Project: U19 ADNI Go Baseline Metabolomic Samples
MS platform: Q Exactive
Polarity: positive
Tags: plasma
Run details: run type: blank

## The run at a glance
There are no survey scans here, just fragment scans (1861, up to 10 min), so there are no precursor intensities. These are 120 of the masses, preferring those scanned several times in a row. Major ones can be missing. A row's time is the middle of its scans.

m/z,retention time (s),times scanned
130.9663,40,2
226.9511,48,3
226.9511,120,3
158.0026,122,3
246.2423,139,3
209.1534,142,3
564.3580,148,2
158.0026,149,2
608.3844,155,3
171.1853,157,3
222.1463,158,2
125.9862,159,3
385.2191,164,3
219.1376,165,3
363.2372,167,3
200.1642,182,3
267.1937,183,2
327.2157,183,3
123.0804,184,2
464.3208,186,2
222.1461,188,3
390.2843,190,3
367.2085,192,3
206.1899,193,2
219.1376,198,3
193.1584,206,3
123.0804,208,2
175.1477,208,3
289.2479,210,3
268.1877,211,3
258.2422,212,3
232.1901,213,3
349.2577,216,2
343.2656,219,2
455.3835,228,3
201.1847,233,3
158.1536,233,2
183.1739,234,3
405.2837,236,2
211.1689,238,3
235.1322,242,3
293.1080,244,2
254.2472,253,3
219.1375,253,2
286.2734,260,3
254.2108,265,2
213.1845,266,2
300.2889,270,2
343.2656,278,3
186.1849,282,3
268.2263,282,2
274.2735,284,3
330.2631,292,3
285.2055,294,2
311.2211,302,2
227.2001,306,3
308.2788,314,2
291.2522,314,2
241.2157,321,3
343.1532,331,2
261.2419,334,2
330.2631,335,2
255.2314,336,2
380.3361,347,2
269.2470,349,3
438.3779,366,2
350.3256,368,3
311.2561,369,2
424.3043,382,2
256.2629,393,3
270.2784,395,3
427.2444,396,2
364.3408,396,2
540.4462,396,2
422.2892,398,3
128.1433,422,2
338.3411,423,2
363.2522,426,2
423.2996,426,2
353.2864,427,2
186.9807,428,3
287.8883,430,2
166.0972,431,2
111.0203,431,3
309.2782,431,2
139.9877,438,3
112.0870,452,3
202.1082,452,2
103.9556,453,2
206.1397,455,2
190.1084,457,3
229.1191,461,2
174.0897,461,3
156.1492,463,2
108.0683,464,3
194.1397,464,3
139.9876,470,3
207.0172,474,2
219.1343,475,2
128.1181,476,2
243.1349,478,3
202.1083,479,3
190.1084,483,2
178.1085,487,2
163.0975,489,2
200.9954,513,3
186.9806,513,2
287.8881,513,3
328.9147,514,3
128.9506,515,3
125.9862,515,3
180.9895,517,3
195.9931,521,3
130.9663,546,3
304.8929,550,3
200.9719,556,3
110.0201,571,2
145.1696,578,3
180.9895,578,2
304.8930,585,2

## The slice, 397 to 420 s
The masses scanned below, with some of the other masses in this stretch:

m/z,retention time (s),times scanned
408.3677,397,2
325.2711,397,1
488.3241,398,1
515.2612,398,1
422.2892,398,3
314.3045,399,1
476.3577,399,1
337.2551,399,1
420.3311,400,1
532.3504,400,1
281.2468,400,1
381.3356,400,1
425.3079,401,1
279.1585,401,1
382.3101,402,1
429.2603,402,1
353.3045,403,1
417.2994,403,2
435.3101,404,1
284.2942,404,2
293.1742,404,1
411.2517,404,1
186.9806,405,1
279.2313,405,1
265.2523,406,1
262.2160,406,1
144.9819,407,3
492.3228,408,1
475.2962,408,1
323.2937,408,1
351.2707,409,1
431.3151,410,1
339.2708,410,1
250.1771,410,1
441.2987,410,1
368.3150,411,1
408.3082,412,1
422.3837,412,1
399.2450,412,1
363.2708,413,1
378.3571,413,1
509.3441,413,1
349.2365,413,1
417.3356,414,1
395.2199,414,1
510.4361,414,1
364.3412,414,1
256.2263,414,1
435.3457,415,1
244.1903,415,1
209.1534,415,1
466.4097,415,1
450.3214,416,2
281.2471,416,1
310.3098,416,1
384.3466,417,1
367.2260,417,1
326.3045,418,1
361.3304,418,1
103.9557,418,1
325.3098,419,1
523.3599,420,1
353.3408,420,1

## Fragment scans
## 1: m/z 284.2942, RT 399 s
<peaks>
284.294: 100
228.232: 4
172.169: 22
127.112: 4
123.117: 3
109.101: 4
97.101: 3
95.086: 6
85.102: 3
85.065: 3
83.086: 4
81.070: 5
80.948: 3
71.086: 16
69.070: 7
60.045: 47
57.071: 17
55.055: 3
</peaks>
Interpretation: Ion formula C18H38NO+; adduct and structure open. This ion alone may not settle the call. Confidence 0.95.
Annotated peaks:
- m/z 55.055 C4H7+
- m/z 57.071 C4H9+
- m/z 69.070 C5H9+
- m/z 71.086 C5H11+
- m/z 81.070 C6H9+
- m/z 83.086 C6H11+
- m/z 85.065 C5H9O+ (C13H29N lost)
- m/z 85.102 C6H13+ (C12H25NO lost)
- m/z 95.086 C7H11+
- m/z 97.101 C7H13+ (C11H25NO lost)
- m/z 109.101 C8H13+
- m/z 127.112 C8H15O+ (C10H23N lost)
- m/z 172.169 C10H22NO+ (C8H16 lost)
- m/z 228.232 C14H30NO+ (C4H8 lost)
- m/z 284.294 C18H38NO+ precursor

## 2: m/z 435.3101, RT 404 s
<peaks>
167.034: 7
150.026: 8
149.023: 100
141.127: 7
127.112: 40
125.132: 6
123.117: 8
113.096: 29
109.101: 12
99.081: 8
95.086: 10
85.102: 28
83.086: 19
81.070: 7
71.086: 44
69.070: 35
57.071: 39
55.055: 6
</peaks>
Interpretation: Likely formula C26H42O5 ([M+H]+, ion C26H43O5+). Confidence 0.76. Class: Benzene and substituted derivatives.
Annotated peaks:
- m/z 55.055 C4H7+
- m/z 57.071 C4H9+
- m/z 69.070 C5H9+
- m/z 71.086 C5H11+
- m/z 81.070 C6H9+
- m/z 83.086 C6H11+
- m/z 85.102 C6H13+
- m/z 95.086 C7H11+
- m/z 99.081 C6H11O+
- m/z 109.101 C8H13+
- m/z 113.096 C7H13O+
- m/z 125.132 C9H17+
- m/z 127.112 C8H15O+
- m/z 141.127 C9H17O+
- m/z 149.023 C8H5O3+
- m/z 167.034 C8H7O4+

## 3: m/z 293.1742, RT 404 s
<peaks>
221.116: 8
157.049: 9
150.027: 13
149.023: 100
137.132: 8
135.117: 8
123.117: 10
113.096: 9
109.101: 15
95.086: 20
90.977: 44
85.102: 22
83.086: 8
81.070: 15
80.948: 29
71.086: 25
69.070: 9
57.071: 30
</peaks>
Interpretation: Likely formula C17H24O4 ([M+H]+, ion C17H25O4+). Confidence 0.84.
Annotated peaks:
- m/z 57.071 C4H9+
- m/z 69.070 C5H9+
- m/z 71.086 C5H11+
- m/z 81.070 C6H9+
- m/z 83.086 C6H11+
- m/z 85.102 C6H13+
- m/z 95.086 C7H11+ (C10H14O4 lost)
- m/z 109.101 C8H13+ (C9H12O4 lost)
- m/z 113.096 C7H13O+ (C10H12O3 lost)
- m/z 137.132 C10H17+ (C7H8O4 lost)
- m/z 149.023 C8H5O3+ (C9H20O lost)
- m/z 157.049 C7H9O4+ (C10H16 lost)
- m/z 221.116 C13H17O3+ (C4H8O lost)

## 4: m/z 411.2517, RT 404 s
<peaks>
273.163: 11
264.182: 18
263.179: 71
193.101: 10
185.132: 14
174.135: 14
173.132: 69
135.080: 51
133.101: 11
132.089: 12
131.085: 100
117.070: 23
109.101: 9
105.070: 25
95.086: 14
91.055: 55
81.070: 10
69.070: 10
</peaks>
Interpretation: Likely formula C26H34O4 ([M+H]+, ion C26H35O4+). Confidence 0.97.
Annotated peaks:
- m/z 69.070 C5H9+
- m/z 81.070 C6H9+
- m/z 91.055 C7H7+
- m/z 95.086 C7H11+
- m/z 105.070 C8H9+
- m/z 109.101 C8H13+
- m/z 117.070 C9H9+
- m/z 131.085 C10H11+
- m/z 133.101 C10H13+
- m/z 135.080 C9H11O+
- m/z 173.132 C13H17+
- m/z 185.132 C14H17+
- m/z 193.101 C15H13+
- m/z 263.179 C20H23+ (C6H12O4 lost)

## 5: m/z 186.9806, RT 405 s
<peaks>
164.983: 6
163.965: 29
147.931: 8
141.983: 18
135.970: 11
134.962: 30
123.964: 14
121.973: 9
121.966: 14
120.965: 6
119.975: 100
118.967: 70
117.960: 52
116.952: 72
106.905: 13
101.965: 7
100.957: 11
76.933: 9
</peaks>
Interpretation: Likely inorganic or metal-containing ion. Confidence 0.80.

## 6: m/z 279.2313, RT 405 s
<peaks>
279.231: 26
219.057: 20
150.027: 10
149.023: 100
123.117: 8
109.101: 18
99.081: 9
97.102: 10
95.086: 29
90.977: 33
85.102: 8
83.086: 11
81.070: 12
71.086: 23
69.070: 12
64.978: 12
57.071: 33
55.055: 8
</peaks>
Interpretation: Ion formula C18H31O2+; adduct and structure open. Possibly formed in the source.

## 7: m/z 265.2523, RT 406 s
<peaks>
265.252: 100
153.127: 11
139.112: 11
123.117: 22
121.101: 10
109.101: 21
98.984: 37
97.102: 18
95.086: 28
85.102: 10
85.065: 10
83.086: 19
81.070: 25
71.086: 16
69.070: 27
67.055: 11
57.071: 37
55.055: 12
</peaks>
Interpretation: Ion formula C18H33O+; adduct and structure open. Confidence 1.00.
Annotated peaks:
- m/z 55.055 C4H7+
- m/z 57.071 C4H9+
- m/z 67.055 C5H7+ (C13H26O lost)
- m/z 69.070 C5H9+ (C13H24O lost)
- m/z 71.086 C5H11+ (C13H22O lost)
- m/z 81.070 C6H9+ (C12H24O lost)
- m/z 83.086 C6H11+ (C12H22O lost)
- m/z 85.065 C5H9O+ (C13H24 lost)
- m/z 85.102 C6H13+ (C12H20O lost)
- m/z 95.086 C7H11+ (C11H22O lost)
- m/z 97.102 C7H13+ (C11H20O lost)
- m/z 109.101 C8H13+ (C10H20O lost)
- m/z 139.112 C9H15O+ (C9H18 lost)
- m/z 153.127 C10H17O+ (C8H16 lost)
- m/z 265.252 C18H33O+ precursor

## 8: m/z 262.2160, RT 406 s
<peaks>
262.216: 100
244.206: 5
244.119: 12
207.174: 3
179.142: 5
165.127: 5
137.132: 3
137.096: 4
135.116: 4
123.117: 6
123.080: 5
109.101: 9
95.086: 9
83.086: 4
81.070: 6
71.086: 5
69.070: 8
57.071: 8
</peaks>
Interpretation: Ion formula probably C17H28NO+. Confidence 0.86.
Annotated peaks:
- m/z 57.071 C4H9+
- m/z 69.070 C5H9+ (C12H19NO lost)
- m/z 71.086 C5H11+ (C12H17NO lost)
- m/z 81.070 C6H9+ (C11H19NO lost)
- m/z 83.086 C6H11+ (C11H17NO lost)
- m/z 95.086 C7H11+ (C10H17NO lost)
- m/z 109.101 C8H13+ (C9H15NO lost)
- m/z 123.080 C8H11O+ (C9H17N lost)
- m/z 137.096 C9H13O+ (C8H15N lost)
- m/z 137.132 C10H17+ (C7H11NO lost)
- m/z 165.127 C11H17O+ (C6H11N lost)
- m/z 179.142 C12H19O+ (C5H9N lost)
- m/z 207.174 C14H23O+ (C3H5N lost)
- m/z 244.206 C17H26N+ (H2O lost)
- m/z 262.216 C17H28NO+ precursor

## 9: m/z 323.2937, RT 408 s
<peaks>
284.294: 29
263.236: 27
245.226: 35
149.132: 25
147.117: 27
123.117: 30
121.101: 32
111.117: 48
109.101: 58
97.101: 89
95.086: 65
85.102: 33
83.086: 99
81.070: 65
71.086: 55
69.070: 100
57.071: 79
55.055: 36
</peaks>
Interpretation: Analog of FA 18:2; mass difference +42.0470, +C3H6. Formula C21H38O2, [M+H]+. Most simply C3H6 more (longer chain), position undetermined. The scaffold is a hypothesis.
Annotated peaks:
- m/z 57.071 C4H9+
- m/z 69.070 C5H9+
- m/z 71.086 C5H11+
- m/z 81.070 C6H9+
- m/z 83.086 C6H11+
- m/z 85.102 C6H13+
- m/z 95.086 C7H11+
- m/z 97.101 C7H13+
- m/z 109.101 C8H13+
- m/z 111.117 C8H15+
- m/z 147.117 C11H15+
- m/z 149.132 C11H17+ (C10H22O2 lost)
- m/z 245.226 C18H29+
- m/z 263.236 C18H31O+ (C3H8O lost)

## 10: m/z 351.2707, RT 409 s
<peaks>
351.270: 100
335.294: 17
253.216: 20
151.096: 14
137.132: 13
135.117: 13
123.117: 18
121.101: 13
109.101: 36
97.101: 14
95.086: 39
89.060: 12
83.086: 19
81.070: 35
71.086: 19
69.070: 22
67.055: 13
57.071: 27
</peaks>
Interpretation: Small ions: 137.132 C10H17+, 109.101 C8H13+, 97.101 C7H13+, 95.086 C7H11+, 89.060 C4H9O2+, 83.086 C6H11+, 81.070 C6H9+, 71.086 C5H11+, 69.070 C5H9+. Possible markers: 89.060 (polyethylene glycol unit).

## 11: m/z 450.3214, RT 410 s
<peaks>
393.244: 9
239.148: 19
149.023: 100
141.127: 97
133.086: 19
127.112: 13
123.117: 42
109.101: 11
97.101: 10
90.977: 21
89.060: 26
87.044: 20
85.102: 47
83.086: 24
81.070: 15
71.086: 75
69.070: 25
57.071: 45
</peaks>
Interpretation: Ion formula C26H44NO5+; adduct and structure open. Confidence 0.98.
Annotated peaks:
- m/z 57.071 C4H9+
- m/z 69.070 C5H9+
- m/z 71.086 C5H11+
- m/z 81.070 C6H9+
- m/z 83.086 C6H11+
- m/z 85.102 C6H13+
- m/z 87.044 C4H7O2+
- m/z 97.101 C7H13+
- m/z 109.101 C8H13+
- m/z 127.112 C8H15O+
- m/z 141.127 C9H17O+
- m/z 149.023 C8H5O3+

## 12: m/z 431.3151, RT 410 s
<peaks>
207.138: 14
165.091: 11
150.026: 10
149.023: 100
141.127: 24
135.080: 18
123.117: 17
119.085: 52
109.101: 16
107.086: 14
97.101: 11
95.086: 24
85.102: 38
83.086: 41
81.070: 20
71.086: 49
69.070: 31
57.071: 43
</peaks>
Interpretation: Likely formula C27H42O4 ([M+H]+, ion C27H43O4+). Confidence 0.89.
Annotated peaks:
- m/z 57.071 C4H9+
- m/z 69.070 C5H9+
- m/z 71.086 C5H11+
- m/z 81.070 C6H9+
- m/z 83.086 C6H11+
- m/z 85.102 C6H13+
- m/z 95.086 C7H11+
- m/z 97.101 C7H13+
- m/z 107.086 C8H11+
- m/z 109.101 C8H13+
- m/z 119.085 C9H11+
- m/z 135.080 C9H11O+
- m/z 141.127 C9H17O+
- m/z 149.023 C8H5O3+
- m/z 165.091 C10H13O2+
- m/z 207.138 C13H19O2+

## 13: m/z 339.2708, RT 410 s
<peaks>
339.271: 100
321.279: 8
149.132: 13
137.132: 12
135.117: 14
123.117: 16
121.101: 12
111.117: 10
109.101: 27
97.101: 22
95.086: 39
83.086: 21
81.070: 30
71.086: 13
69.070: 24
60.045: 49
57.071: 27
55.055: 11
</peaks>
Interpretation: Small ions: 149.132 C11H17+, 137.132 C10H17+, 111.117 C8H15+, 109.101 C8H13+, 97.101 C7H13+, 95.086 C7H11+, 83.086 C6H11+, 81.070 C6H9+, 71.086 C5H11+, 69.070 C5H9+.

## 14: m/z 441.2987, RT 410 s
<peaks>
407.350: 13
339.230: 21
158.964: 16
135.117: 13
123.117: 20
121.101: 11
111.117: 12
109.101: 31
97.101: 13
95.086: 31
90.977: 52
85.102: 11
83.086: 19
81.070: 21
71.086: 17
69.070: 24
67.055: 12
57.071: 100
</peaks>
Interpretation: Ion formula probably C28H41O4+. Confidence 0.59.
Annotated peaks:
- m/z 57.071 C4H9+
- m/z 67.055 C5H7+
- m/z 69.070 C5H9+
- m/z 71.086 C5H11+
- m/z 81.070 C6H9+
- m/z 83.086 C6H11+
- m/z 85.102 C6H13+
- m/z 95.086 C7H11+
- m/z 97.101 C7H13+
- m/z 109.101 C8H13+
- m/z 111.117 C8H15+

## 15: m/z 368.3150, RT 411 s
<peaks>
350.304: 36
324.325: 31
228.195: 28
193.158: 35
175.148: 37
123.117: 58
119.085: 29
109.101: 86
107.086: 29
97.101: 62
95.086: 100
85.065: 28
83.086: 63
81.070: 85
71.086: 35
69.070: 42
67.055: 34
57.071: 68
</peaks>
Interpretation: Ion formula C22H42NO3+; adduct and structure open. Confidence 1.00.
Annotated peaks:
- m/z 57.071 C4H9+
- m/z 67.055 C5H7+
- m/z 69.070 C5H9+
- m/z 71.086 C5H11+
- m/z 81.070 C6H9+
- m/z 83.086 C6H11+
- m/z 85.065 C5H9O+
- m/z 95.086 C7H11+
- m/z 97.101 C7H13+
- m/z 107.086 C8H11+
- m/z 109.101 C8H13+
- m/z 119.085 C9H11+
- m/z 175.148 C13H19+
- m/z 193.158 C13H21O+ (C9H21NO2 lost)
- m/z 228.195 C13H26NO2+ (C9H16O lost)

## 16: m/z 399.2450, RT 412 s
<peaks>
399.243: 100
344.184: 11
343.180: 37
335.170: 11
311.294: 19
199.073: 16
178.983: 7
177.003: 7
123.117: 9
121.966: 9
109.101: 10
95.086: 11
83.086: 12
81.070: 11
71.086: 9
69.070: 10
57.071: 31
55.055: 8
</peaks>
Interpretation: Small ions: 109.101 C8H13+, 95.086 C7H11+, 83.086 C6H11+, 81.070 C6H9+, 71.086 C5H11+.

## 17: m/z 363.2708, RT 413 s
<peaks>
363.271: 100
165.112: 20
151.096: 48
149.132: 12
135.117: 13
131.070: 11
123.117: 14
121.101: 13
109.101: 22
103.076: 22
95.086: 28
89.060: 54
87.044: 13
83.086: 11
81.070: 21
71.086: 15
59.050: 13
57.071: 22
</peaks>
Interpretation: Small ions: 149.132 C11H17+, 131.070 C6H11O3+, 109.101 C8H13+, 103.076 C5H11O2+, 95.086 C7H11+, 89.060 C4H9O2+, 87.044 C4H7O2+, 83.086 C6H11+, 81.070 C6H9+, 71.086 C5H11+. Possible markers: 89.060 (polyethylene glycol unit).

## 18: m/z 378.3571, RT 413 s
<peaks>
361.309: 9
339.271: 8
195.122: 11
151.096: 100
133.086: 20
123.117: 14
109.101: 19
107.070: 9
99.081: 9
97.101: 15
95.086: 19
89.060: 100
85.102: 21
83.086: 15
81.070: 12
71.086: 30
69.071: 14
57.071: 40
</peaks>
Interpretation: Likely formula C21H44O4 ([M+NH4]+, ion C21H48NO4+). Confidence 0.94. Class: Organooxygen compounds.
Annotated peaks:
- m/z 57.071 C4H9+
- m/z 69.071 C5H9+
- m/z 71.086 C5H11+
- m/z 81.070 C6H9+
- m/z 83.086 C6H11+
- m/z 85.102 C6H13+
- m/z 95.086 C7H11+
- m/z 97.101 C7H13+
- m/z 99.081 C6H11O+
- m/z 107.070 C4H11O3+
- m/z 109.101 C8H13+
- m/z 151.096 C6H15O4+

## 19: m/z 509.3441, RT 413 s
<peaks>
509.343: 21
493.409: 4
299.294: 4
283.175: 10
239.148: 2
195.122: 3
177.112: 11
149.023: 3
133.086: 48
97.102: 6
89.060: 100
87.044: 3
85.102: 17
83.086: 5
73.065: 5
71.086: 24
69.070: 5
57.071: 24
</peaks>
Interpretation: Small ions: 133.086 C6H13O3+, 97.102 C7H13+, 89.060 C4H9O2+, 85.102 C6H13+, 73.065 C4H9O+, 71.086 C5H11+, 69.070 C5H9+. Possible markers: 133.086 (polyethylene glycol unit), 89.060 (polyethylene glycol unit). Ranked ion formulas (unconfirmed): C27H50NaO7+ 0.23.

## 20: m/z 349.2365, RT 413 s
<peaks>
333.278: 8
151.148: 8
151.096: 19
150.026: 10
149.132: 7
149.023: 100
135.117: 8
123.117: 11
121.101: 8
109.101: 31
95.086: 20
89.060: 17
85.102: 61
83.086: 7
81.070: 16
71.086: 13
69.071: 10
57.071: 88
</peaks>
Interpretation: Likely formula C21H32O4 ([M+H]+, ion C21H33O4+). Confidence 0.91.
Annotated peaks:
- m/z 57.071 C4H9+
- m/z 69.071 C5H9+
- m/z 71.086 C5H11+
- m/z 81.070 C6H9+
- m/z 83.086 C6H11+
- m/z 85.102 C6H13+
- m/z 95.086 C7H11+
- m/z 109.101 C8H13+
- m/z 149.023 C8H5O3+
- m/z 149.132 C11H17+
- m/z 151.096 C6H15O4+ (C15H18 lost)
- m/z 151.148 C11H19+ (C10H14O4 lost)

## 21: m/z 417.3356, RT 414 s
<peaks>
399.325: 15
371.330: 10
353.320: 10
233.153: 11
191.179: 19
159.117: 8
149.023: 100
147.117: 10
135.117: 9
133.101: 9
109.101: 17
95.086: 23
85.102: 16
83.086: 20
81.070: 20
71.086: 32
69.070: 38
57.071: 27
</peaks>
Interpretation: Likely formula C27H44O3 ([M+H]+, ion C27H45O3+). Confidence 0.83.
Annotated peaks:
- m/z 57.071 C4H9+
- m/z 69.070 C5H9+
- m/z 71.086 C5H11+
- m/z 81.070 C6H9+
- m/z 83.086 C6H11+
- m/z 85.102 C6H13+
- m/z 95.086 C7H11+
- m/z 109.101 C8H13+
- m/z 133.101 C10H13+
- m/z 147.117 C11H15+
- m/z 149.023 C8H5O3+
- m/z 159.117 C12H15+
- m/z 191.179 C14H23+
- m/z 233.153 C15H21O2+ (C12H24O lost)
- m/z 353.320 C26H41+ (CH2O2 + H2O lost)

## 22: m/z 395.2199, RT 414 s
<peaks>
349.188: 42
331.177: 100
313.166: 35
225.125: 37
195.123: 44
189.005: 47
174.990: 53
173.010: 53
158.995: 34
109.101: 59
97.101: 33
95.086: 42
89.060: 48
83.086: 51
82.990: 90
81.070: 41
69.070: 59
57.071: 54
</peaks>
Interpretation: Small ions: 109.101 C8H13+, 97.101 C7H13+, 95.086 C7H11+, 89.060 C4H9O2+, 83.086 C6H11+, 81.070 C6H9+. Possible markers: 89.060 (polyethylene glycol unit).

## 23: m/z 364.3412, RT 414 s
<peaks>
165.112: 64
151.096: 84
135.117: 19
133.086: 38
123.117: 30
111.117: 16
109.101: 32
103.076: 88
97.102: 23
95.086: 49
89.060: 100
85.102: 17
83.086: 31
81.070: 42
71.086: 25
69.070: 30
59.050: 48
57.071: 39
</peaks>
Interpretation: Ion formula probably C20H46NO4+. The call may need more than this one scan. Confidence 0.69.
Possible structures for C20H42O4 [M+NH4]+ (probability):
- 41% 2-[2-(2-tetradecoxyethoxy)ethoxy]ethanol, CCCCCCCCCCCCCCOCCOCCOCCO
- 59% something else
Annotated peaks:
- m/z 57.071 C4H9+
- m/z 59.050 C3H7O+
- m/z 69.070 C5H9+
- m/z 71.086 C5H11+
- m/z 81.070 C6H9+
- m/z 83.086 C6H11+
- m/z 85.102 C6H13+
- m/z 95.086 C7H11+
- m/z 97.102 C7H13+
- m/z 103.076 C5H11O2+
- m/z 109.101 C8H13+
- m/z 111.117 C8H15+
- m/z 151.096 C6H15O4+
- m/z 165.112 C7H17O4+ (C13H29N lost)

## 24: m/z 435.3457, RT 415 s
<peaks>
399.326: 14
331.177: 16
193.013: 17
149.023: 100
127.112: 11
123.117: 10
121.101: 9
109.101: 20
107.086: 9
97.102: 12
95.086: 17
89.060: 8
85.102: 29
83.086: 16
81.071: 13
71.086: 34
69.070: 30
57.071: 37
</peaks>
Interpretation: Likely formula C27H46O4 ([M+H]+, ion C27H47O4+). Confidence 0.87.
Annotated peaks:
- m/z 57.071 C4H9+
- m/z 69.070 C5H9+
- m/z 71.086 C5H11+
- m/z 81.071 C6H9+
- m/z 83.086 C6H11+
- m/z 85.102 C6H13+
- m/z 95.086 C7H11+
- m/z 97.102 C7H13+
- m/z 107.086 C8H11+
- m/z 109.101 C8H13+
- m/z 127.112 C8H15O+
- m/z 149.023 C8H5O3+
- m/z 399.326 C27H43O2+ (2 H2O lost)

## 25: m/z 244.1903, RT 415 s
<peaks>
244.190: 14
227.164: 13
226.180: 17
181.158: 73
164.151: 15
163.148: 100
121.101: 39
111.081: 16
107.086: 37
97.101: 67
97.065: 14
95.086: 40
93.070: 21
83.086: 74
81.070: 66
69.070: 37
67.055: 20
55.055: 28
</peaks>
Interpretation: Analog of Brassylic acid (O=C(O)CCCCCCCCCCCC(=O)O); mass difference -0.9840, +HN -O. Ion C13H26NO3+, neutral C13H25NO3. Most simply O replaced by NH (such as acid to amide), position undetermined. The scaffold is a hypothesis.
Annotated peaks:
- m/z 55.055 C4H7+ (C9H19NO3 lost)
- m/z 67.055 C5H7+ (C8H19NO3 lost)
- m/z 69.070 C5H9+ (C8H17NO3 lost)
- m/z 81.070 C6H9+ (C7H17NO3 lost)
- m/z 83.086 C6H11+ (C7H15NO3 lost)
- m/z 93.070 C7H9+
- m/z 95.086 C7H11+ (C6H15NO3 lost)
- m/z 97.065 C6H9O+ (C7H17NO2 lost)
- m/z 97.101 C7H13+ (C6H13NO3 lost)
- m/z 107.086 C8H11+
- m/z 111.081 C7H11O+ (C6H15NO2 lost)
- m/z 163.148 C12H19+
- m/z 181.158 C12H21O+ (CH5NO2 lost)
- m/z 226.180 C13H24NO2+ (H2O lost)
- m/z 227.164 C13H23O3+ (NH3 lost)
- m/z 244.190 C13H26NO3+ precursor

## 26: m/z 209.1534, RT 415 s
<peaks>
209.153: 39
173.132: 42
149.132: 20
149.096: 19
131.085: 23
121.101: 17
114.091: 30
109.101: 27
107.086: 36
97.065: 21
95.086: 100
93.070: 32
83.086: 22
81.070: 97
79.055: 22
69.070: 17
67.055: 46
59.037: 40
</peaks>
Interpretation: Ion formula C13H21O2+; adduct and structure open. Confidence 1.00.
Annotated peaks:
- m/z 67.055 C5H7+ (C8H14O2 lost)
- m/z 69.070 C5H9+ (C8H12O2 lost)
- m/z 79.055 C6H7+ (C7H14O2 lost)
- m/z 81.070 C6H9+ (C7H12O2 lost)
- m/z 83.086 C6H11+ (C7H10O2 lost)
- m/z 93.070 C7H9+ (C6H12O2 lost)
- m/z 95.086 C7H11+ (C6H10O2 lost)
- m/z 97.065 C6H9O+ (C7H12O lost)
- m/z 107.086 C8H11+ (C5H10O2 lost)
- m/z 109.101 C8H13+ (C5H8O2 lost)
- m/z 131.085 C10H11+
- m/z 149.096 C10H13O+ (C3H8O lost)
- m/z 149.132 C11H17+ (C2H4O2 lost)
- m/z 173.132 C13H17+ (2 H2O lost)
- m/z 209.153 C13H21O2+ precursor

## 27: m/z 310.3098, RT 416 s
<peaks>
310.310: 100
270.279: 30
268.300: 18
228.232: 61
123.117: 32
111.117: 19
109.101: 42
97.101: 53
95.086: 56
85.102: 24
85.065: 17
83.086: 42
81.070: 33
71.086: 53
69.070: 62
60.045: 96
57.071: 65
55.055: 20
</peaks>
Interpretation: Ion formula C20H40NO+; adduct and structure open. Confidence 0.99.
Annotated peaks:
- m/z 55.055 C4H7+
- m/z 57.071 C4H9+
- m/z 60.045 C2H6NO+
- m/z 69.070 C5H9+
- m/z 71.086 C5H11+
- m/z 81.070 C6H9+
- m/z 83.086 C6H11+
- m/z 85.065 C5H9O+
- m/z 85.102 C6H13+
- m/z 95.086 C7H11+
- m/z 97.101 C7H13+
- m/z 109.101 C8H13+
- m/z 111.117 C8H15+ (C12H25NO lost)
- m/z 228.232 C14H30NO+ (C6H10 lost)
- m/z 268.300 C18H38N+ (C2H2O lost)
- m/z 270.279 C17H36NO+ (C3H4 lost)
- m/z 310.310 C20H40NO+ precursor

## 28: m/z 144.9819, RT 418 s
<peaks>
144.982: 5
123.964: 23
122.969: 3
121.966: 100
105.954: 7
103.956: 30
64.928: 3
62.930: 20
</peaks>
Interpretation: Likely inorganic or metal-containing ion. Confidence 0.80.

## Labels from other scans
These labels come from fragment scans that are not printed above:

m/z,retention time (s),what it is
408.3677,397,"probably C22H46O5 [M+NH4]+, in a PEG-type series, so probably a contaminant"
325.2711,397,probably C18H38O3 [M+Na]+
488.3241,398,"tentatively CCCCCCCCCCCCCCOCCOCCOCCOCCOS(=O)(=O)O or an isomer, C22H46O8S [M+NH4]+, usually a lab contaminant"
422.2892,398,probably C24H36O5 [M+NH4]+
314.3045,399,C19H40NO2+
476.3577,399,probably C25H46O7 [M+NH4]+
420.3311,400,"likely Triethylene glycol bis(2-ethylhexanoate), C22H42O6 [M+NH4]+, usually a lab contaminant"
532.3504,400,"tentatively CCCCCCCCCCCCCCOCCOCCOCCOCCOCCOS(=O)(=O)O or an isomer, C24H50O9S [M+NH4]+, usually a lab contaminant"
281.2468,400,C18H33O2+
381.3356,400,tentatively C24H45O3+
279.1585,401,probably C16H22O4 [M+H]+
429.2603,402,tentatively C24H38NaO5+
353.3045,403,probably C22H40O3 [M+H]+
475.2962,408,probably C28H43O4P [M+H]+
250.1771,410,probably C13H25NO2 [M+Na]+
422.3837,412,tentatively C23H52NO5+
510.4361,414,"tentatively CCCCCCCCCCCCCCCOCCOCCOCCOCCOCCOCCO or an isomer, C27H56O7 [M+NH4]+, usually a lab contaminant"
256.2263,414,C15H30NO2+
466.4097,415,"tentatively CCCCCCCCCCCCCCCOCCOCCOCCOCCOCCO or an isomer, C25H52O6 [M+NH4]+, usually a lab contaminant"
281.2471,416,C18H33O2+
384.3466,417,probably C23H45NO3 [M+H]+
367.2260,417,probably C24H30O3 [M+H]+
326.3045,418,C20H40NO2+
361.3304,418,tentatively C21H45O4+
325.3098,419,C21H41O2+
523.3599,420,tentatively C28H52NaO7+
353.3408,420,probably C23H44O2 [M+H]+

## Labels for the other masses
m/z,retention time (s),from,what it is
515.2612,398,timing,"probably [M+2Na-H]+ of the molecule that gives 488.3241 (tentatively CCCCCCCCCCCCCCOCCOCCOCCOCCOS(=O)(=O)O or an isomer), usually a lab contaminant"
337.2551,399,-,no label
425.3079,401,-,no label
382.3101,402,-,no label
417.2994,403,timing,probably [M+H-H2O]+ of the molecule that gives 435.3101 (C26H42O5)
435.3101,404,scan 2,probably C26H42O5 [M+H]+
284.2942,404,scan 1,probably C18H38NO+
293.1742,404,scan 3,probably C17H24O4 [M+H]+
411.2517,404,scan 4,probably C26H34O4 [M+H]+
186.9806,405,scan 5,probably an inorganic or metal-containing ion
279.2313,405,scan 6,probably C18H31O2+
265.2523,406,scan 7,C18H33O+
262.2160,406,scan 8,tentatively C17H28NO+
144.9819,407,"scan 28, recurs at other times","probably an inorganic or metal-containing ion (perhaps background, or a peak's tail)"
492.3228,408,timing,probably [M+NH4]+ of the molecule that gives 475.2962 (C28H43O4P)
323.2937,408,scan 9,probably C21H38O2 [M+H]+
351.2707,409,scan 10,no label
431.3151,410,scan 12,probably C27H42O4 [M+H]+
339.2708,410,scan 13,no label
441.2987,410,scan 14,tentatively C28H41O4+
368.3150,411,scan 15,C22H42NO3+
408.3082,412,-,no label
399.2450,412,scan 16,no label
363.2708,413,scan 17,no label
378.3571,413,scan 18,probably C21H44O4 [M+NH4]+
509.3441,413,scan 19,no label
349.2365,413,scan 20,probably C21H32O4 [M+H]+
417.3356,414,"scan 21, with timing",probably [M+H-H2O]+ of the molecule that gives 435.3457 (C27H46O4)
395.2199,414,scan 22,no label
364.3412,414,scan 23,"tentatively C20H46NO4+, in a PEG-type series, so probably a contaminant"
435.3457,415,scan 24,probably C27H46O4 [M+H]+
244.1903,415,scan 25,C13H26NO3+
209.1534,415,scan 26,C13H21O2+
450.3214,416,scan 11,C26H44NO5+
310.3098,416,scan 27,C20H40NO+
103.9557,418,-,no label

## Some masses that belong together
- At 398 s, 2 masses probably come from one molecule, tentatively CCCCCCCCCCCCCCOCCOCCOCCOCCOS(=O)(=O)O or an isomer (C22H46O8S), usually a lab contaminant: 488.3241 [M+NH4]+ and 515.2612 [M+2Na-H]+.
- At 404 s, 2 masses probably come from one molecule, C26H42O5: 435.3101 [M+H]+ and 417.2994 [M+H-H2O]+.
- At 408 s, 2 masses probably come from one molecule, C28H43O4P: 475.2962 [M+H]+ and 492.3228 [M+NH4]+.
- At 415 s, 2 masses probably come from one molecule, C27H46O4: 435.3457 [M+H]+ and 417.3356 [M+H-H2O]+.